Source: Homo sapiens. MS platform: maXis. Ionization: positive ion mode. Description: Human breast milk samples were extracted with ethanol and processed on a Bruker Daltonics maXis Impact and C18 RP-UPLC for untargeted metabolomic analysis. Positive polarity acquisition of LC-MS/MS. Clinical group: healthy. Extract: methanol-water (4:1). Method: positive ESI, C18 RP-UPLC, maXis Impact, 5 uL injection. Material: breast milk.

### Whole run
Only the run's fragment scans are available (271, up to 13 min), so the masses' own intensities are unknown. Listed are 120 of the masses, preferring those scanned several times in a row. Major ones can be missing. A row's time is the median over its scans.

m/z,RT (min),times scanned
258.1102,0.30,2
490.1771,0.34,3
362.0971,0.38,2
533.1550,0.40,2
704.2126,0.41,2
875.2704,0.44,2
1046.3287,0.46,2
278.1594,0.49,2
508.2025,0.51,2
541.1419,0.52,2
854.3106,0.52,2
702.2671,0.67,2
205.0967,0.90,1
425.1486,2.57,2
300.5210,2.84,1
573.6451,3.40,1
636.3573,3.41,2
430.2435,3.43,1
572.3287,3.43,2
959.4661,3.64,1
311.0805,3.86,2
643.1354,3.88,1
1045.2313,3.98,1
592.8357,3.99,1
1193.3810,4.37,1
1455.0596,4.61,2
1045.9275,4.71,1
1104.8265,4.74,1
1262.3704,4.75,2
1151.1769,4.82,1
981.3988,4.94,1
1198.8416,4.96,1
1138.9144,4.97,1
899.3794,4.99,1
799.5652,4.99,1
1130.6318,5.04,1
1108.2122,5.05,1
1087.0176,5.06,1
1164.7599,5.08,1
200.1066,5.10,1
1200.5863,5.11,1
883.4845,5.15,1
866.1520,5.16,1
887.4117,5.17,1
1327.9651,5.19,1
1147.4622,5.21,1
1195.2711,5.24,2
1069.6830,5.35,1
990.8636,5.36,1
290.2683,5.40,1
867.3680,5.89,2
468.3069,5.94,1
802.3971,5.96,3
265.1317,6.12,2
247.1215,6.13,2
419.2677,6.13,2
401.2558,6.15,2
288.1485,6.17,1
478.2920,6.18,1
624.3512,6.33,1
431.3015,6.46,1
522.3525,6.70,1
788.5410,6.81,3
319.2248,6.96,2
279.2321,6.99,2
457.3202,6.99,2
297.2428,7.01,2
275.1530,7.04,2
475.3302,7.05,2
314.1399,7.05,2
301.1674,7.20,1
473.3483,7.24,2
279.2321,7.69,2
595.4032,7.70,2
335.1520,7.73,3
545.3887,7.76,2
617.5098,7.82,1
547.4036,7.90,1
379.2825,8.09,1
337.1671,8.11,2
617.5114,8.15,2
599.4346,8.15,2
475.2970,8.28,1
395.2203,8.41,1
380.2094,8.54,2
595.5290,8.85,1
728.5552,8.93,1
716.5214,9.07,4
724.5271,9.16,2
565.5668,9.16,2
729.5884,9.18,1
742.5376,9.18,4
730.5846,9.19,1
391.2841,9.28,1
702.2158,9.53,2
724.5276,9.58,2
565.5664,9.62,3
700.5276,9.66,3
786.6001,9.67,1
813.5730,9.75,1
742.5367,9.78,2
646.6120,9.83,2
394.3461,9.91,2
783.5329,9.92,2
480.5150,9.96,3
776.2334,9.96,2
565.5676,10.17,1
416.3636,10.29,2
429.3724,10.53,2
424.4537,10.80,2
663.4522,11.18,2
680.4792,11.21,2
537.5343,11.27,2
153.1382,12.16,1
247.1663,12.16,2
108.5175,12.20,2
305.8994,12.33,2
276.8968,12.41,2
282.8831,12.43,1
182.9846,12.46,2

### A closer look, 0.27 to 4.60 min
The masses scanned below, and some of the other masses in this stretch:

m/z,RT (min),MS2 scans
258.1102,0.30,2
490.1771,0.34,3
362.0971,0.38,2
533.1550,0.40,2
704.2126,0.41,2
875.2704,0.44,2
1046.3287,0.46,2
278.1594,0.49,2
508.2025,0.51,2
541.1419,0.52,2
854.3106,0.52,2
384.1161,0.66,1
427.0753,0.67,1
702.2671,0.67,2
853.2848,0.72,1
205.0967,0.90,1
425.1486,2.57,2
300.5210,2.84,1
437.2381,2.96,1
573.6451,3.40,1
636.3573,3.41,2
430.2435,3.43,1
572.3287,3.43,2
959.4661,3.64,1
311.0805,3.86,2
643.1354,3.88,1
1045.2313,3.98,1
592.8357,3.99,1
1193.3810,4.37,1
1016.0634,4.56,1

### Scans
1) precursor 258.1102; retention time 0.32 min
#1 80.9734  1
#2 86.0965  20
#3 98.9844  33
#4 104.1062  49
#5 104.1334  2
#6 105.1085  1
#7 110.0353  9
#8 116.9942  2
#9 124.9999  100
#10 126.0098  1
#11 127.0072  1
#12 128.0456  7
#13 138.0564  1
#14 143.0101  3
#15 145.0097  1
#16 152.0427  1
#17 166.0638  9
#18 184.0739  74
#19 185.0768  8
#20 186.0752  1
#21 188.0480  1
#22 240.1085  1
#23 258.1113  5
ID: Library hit: Glycero-3-phosphocholine; C8H20NO6P; [M+H]+; C[N+](C)(C)CCOP(=O)([O-])OCC(O)CO. Alternative with the same formula: LPE O-3:0 (CCCOCC(O)COP(=O)(O)OCCN).
Fragment ions:
- m/z 86.0965 C5H12N+ loss of C3H9O6P
- m/z 98.9844 H4O4P+ loss of C8H17NO2
- m/z 104.1062 C5H14NO+ loss of C3H7O5P
- m/z 124.9999 C2H6O4P+ loss of C6H15NO2
- m/z 184.0739 C5H15NO4P+ loss of C3H6O2
- m/z 258.1113 precursor

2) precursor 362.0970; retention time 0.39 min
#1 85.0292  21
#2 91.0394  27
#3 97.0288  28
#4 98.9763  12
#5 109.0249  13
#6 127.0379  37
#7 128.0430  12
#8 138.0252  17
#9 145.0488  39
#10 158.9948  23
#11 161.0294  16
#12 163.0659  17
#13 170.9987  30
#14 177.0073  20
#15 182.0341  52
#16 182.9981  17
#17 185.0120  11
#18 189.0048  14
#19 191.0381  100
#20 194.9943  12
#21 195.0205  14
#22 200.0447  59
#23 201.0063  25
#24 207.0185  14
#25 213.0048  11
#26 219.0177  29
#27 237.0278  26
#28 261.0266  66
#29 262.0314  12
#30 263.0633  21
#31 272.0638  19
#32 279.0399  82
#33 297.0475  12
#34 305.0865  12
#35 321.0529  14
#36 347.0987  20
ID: Losses from the precursor: C6H10O5 to 200.0447, C6H12O6 to 182.0341. Low-mass fragments fit 97.0288 C5H5O2+, 91.0394 C3H7O3+, 85.0292 C4H5O2+.

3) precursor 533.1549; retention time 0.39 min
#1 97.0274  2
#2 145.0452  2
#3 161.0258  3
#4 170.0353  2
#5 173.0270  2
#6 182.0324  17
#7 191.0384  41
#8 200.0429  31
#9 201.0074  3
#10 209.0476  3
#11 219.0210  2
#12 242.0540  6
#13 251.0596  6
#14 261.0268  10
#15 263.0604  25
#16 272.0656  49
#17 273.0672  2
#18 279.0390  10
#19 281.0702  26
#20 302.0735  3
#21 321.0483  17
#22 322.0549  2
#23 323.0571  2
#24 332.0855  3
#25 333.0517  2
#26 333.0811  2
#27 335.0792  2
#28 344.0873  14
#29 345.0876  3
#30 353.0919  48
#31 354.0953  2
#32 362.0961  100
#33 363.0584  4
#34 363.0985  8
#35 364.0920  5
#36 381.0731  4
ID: Losses from the precursor: C6H12O6 to 353.0919. Tentative formulas, best first: C20H29N4O11S+, score 0.14.

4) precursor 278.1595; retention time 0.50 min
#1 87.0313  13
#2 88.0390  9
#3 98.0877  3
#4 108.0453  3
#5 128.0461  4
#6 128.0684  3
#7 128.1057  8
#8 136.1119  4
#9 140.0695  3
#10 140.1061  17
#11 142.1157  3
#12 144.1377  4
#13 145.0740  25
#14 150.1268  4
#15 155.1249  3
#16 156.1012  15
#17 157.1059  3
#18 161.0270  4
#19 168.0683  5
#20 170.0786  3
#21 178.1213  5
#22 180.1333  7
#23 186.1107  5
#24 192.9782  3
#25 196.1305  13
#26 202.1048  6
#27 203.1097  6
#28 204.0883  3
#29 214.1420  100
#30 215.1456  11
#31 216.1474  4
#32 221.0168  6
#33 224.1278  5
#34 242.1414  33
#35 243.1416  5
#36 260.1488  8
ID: Composition C12H24NO6+; not identified further. This scan alone may not settle the call.

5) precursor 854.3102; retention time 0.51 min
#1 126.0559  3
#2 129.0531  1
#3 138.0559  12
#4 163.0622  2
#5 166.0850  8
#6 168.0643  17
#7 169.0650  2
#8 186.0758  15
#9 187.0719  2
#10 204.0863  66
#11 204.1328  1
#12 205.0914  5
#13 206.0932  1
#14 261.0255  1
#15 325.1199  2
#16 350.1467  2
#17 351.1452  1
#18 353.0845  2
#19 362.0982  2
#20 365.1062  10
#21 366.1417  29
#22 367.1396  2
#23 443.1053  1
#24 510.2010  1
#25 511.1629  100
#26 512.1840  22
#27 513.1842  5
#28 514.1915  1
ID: [M+H]+ of C32H55NO25; probably Glycan LNFP I, CC(=O)NC1C(OC2C(O)C(CO)OC(OC3C(CO)OC(O)C(O)C3O)C2O)OC(CO)C(O)C1OC1OC(CO)C(O)C(O)C1OC1OC(C)C(O)C(O)C1O or a near isomer. Confidence 0.80. Class: Organooxygen compounds. This scan alone may not settle the call.
Fragment ions:
- m/z 138.0559 C7H8NO2+
- m/z 186.0758 C8H12NO4+
- m/z 204.0863 C8H14NO5+
- m/z 365.1062 C14H21O11+
- m/z 366.1417 C29H18+•
- m/z 511.1629 C20H31O15+
- m/z 512.1840 C16H34NO17+
Chance of each structure for C32H55NO25 [M+H]+:
- CC(=O)NC1C(OC2C(CO)OC(OC3C(CO)OC(O)C(O)C3O)C(O)C2O)OC(CO)C(OC2OC(CO)C(O)C(O)C2O)C1OC1OC(C)C(O)C(O)C1O, p=0.04
- Glycan LNFP III, CC(=O)NC1C(OC2C(O)C(CO)OC(OC3C(CO)OC(O)C(O)C3O)C2O)OC(CO)C(OC2OC(CO)C(O)C(O)C2O)C1OC1OC(C)C(O)C(O)C1O, p=0.04
- Glycan LNFP I, CC(=O)NC1C(OC2C(O)C(CO)OC(OC3C(CO)OC(O)C(O)C3O)C2O)OC(CO)C(O)C1OC1OC(CO)C(O)C(O)C1OC1OC(C)C(O)C(O)C1O, p=0.04
- Lacto-N-fucopentaose-2, CC(=O)NC1C(OC2C(O)C(CO)OC(OC(C(O)CO)C(O)C(O)C=O)C2O)OC(CO)C(OC2OC(C)C(O)C(O)C2O)C1OC1OC(CO)C(O)C(O)C1O, p=0.04
- CC(=O)NC1C(OC2C(O)C(CO)OC(OC3C(CO)OC(O)C(O)C3O)C2O)OC(CO)C(OC2OC(C)C(O)C(O)C2O)C1OC1OC(CO)C(O)C(O)C1O, p=0.03
- other, p=0.81

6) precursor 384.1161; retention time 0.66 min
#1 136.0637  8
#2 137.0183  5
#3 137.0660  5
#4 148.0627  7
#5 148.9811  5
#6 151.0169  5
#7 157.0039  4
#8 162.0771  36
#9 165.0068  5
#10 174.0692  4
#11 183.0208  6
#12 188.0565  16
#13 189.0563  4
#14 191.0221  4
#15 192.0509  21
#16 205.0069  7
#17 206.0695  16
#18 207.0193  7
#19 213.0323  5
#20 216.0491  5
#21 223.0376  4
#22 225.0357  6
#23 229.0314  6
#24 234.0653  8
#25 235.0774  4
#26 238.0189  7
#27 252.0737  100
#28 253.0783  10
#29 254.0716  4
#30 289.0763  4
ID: C14H17N5O8, [M+H]+: S-N6-succinyladenosine or an isomer (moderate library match). O=C(O)CC(Nc1ncnc2c1ncn2C1OC(CO)C(O)C1O)C(=O)O. Class: Nucleosides, nucleotides, and analogues / Purine nucleosides.
Fragment ions:
- m/z 162.0771 C7H8N5+
- m/z 188.0565 C8H6N5O+ loss of C6H12O7
- m/z 206.0695 C10H10N2O3+•

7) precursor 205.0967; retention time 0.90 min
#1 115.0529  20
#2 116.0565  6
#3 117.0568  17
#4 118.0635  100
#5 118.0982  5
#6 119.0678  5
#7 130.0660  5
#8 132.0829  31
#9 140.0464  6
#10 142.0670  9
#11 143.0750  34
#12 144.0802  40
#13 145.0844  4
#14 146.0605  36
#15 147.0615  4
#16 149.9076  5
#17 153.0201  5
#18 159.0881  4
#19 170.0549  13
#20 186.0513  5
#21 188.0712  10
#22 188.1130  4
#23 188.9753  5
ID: Composition C11H13N2O2+; not identified further. This scan alone may not settle the call. Much of the strong signal is not assigned to this ion.

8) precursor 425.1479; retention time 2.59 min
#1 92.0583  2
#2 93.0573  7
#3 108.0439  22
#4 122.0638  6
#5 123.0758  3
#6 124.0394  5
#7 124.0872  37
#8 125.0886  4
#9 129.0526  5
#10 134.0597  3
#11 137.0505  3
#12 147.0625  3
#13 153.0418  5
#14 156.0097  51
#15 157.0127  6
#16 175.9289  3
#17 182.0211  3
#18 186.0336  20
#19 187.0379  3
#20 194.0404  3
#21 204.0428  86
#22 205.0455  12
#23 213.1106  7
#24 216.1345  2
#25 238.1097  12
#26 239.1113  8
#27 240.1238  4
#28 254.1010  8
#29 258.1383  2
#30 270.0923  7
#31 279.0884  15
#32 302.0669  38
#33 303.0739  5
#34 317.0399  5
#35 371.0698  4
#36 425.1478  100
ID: C18H25N4O6S+; most likely C18H24N4O6S as [M+H]+. No structure assigned. Confidence 0.89.
Fragment ions:
- m/z 108.0439 C6H6NO+
- m/z 122.0638 C4H12NOS+
- m/z 124.0394 C6H6NO2+
- m/z 124.0872 C6H10N3+
- m/z 156.0097 C4H4N4OS+•
- m/z 240.1238 C12H18NO4+ loss of C6H7N3O2S
- m/z 302.0669 C15H12NO6+
- m/z 425.1478 precursor
Chance of each structure for C18H24N4O6S [M+H]+:
- Cc1cc(C)nc(NS(=O)(=O)c2ccc(NC3OC(C)C(O)C(O)C3O)cc2)n1 (in silico), p=0.22
- other, p=0.78

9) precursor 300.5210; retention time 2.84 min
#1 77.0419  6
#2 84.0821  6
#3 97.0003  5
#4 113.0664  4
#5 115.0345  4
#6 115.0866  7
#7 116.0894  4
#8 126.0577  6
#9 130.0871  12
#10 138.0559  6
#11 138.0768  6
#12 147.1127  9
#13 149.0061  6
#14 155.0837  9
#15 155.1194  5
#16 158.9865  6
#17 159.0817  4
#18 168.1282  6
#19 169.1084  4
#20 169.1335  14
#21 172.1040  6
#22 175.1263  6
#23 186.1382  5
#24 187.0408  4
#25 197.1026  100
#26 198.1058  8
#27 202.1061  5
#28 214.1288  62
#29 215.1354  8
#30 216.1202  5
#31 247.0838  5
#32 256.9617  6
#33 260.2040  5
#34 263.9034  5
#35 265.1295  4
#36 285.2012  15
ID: Unknown.

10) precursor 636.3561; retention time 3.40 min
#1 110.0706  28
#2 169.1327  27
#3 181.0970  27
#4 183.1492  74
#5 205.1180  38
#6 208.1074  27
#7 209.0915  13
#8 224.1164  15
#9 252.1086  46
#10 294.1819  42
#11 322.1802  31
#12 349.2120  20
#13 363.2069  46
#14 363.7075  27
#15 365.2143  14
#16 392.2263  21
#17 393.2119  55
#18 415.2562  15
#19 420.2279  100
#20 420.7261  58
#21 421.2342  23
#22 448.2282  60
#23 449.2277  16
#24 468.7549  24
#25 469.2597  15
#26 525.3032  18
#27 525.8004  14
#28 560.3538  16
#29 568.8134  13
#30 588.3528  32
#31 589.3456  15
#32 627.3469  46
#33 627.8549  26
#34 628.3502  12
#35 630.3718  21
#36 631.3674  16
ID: Losses from the precursor: CH4S to 588.3528. Low-mass fragments fit 110.0706 C5H8N3+. Possible markers: 110.0706 (histidine immonium).

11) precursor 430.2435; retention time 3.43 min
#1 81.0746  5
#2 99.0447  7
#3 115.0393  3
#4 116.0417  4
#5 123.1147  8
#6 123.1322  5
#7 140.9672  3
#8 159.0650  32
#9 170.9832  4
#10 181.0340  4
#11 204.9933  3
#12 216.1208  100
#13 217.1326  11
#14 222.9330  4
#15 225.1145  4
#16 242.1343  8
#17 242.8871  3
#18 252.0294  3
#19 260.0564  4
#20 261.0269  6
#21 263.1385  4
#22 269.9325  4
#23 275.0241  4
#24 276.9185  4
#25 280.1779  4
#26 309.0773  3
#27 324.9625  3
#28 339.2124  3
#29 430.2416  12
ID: Best ion formula, uncertain: C21H36NO8+. This scan alone may not settle the call. Much of the strong signal is not assigned to this ion.

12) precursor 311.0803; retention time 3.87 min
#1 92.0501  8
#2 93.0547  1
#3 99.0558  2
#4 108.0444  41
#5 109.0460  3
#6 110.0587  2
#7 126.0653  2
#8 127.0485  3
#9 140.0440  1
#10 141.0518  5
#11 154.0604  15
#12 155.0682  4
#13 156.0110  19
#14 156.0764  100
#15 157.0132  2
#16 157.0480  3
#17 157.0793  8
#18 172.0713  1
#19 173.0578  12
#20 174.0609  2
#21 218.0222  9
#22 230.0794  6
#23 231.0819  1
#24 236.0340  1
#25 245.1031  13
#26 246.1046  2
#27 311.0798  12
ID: [M+H]+ of C12H14N4O4S, probably Sulfadimethoxine, COc1cc(NS(=O)(=O)c2ccc(N)cc2)nc(OC)n1. Confidence 0.78. Class: Benzene and substituted derivatives.
Fragment ions:
- m/z 92.0501 C6H6N+ (piece *c1ccc(N)cc1)
- m/z 108.0444 C6H6NO+
- m/z 154.0604 C6H8N3O2+ (piece *Nc1cc(OC)nc(OC)n1)
- m/z 156.0110 C6H6NO2S+ (piece *S(=O)(=O)c1ccc(N)cc1)
- m/z 156.0764 C6H10N3O2+ (piece *Nc1cc(OC)nc(OC)n1)
- m/z 173.0578 C9H7N3O+•
- m/z 218.0222 C6H8N3O4S+ (piece *S(=O)(=O)Nc1cc(OC)nc(OC)n1)
- m/z 245.1031 C12H13N4O2+ loss of H2O2S
- m/z 311.0798 precursor
Chance of each structure for C12H14N4O4S [M+H]+:
- Sulfadimethoxine, COc1cc(NS(=O)(=O)c2ccc(N)cc2)nc(OC)n1, p=0.78
- sulphamoprine, COc1cc(OC)nc(NS(=O)(=O)c2ccc(N)cc2)n1, p=0.09
- Sulfadoxine, COc1ncnc(NS(=O)(=O)c2ccc(N)cc2)c1OC, p=0.05
- other, p=0.08

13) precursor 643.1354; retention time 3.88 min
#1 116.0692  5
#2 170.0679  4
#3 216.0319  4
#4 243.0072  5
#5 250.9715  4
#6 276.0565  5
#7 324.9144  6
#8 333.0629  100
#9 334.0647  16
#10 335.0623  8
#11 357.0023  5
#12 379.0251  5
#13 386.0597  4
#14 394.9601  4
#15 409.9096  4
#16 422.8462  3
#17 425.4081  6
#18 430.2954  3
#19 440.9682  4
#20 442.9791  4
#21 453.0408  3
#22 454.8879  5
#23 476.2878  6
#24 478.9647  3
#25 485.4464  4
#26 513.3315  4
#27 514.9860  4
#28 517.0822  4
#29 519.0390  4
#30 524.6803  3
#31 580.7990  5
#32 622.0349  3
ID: Elutes with scan 12, and together they fit one molecule, C12H14N4O4S, as [M+H]+ there and [2M+Na]+ here. The ion is then C24H28N8NaO8S2+.
Fragment ions:
- m/z 442.9791 C9H8N8NaO8S2+

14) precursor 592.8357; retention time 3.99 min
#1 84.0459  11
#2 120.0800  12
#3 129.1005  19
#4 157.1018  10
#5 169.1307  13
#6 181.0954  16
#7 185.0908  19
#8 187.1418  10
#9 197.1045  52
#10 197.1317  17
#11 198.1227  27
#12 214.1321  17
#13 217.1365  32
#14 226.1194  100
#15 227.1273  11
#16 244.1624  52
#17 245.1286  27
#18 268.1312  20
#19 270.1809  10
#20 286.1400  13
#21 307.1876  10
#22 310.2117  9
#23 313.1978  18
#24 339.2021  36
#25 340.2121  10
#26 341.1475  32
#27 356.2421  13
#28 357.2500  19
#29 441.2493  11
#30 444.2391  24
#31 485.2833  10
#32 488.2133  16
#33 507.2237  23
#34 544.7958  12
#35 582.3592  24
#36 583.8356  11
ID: Low-mass fragments fit 157.1018 C12H13+, 120.0800 C8H10N+.

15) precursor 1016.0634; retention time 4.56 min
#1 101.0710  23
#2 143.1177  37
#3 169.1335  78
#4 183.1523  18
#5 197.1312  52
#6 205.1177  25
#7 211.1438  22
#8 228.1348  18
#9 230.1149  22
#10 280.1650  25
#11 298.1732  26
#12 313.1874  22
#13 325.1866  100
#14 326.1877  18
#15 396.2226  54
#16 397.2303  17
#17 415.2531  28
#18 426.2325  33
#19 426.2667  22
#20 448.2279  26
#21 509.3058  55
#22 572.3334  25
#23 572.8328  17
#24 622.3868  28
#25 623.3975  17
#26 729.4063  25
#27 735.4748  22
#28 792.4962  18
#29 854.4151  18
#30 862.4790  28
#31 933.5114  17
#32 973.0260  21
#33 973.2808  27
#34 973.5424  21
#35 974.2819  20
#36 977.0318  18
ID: Low-mass fragments fit 169.1335 C9H17N2O+, 101.0710 C4H9N2O+.

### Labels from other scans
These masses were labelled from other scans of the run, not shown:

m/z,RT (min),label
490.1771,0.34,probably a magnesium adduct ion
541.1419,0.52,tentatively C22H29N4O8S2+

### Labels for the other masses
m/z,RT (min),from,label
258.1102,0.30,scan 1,"putatively Glycero-3-phosphocholine or an isomer, C8H20NO6P [M+H]+"
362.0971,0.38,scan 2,unknown
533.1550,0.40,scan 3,unknown
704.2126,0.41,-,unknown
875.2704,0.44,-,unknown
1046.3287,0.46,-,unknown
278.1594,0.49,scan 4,probably C12H24NO6+
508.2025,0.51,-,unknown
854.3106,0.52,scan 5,"likely Glycan LNFP I or an isomer, C32H55NO25 [M+H]+"
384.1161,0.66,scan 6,"tentatively S-N6-succinyladenosine or an isomer, C14H17N5O8 [M+H]+"
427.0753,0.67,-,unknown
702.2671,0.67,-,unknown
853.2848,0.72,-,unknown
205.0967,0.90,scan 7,probably C11H13N2O2+ (the spectrum may be mixed)
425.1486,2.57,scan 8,probably C18H24N4O6S [M+H]+
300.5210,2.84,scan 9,unknown
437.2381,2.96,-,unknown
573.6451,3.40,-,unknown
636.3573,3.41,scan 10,unknown
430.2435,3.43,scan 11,tentatively C21H36NO8+ (the spectrum may be mixed)
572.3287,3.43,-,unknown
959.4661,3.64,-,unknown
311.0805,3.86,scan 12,"likely Sulfadimethoxine, C12H14N4O4S [M+H]+, often an added standard"
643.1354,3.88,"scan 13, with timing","probably [2M+Na]+ of the molecule that gives 311.0805 (likely Sulfadimethoxine), often an added standard"
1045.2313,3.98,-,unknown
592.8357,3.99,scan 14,unknown
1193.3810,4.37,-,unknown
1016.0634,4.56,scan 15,unknown

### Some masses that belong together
- At 3.86 min, 2 masses probably come from one molecule, likely Sulfadimethoxine (C12H14N4O4S), often an added standard: 311.0805 [M+H]+ and 643.1354 [2M+Na]+.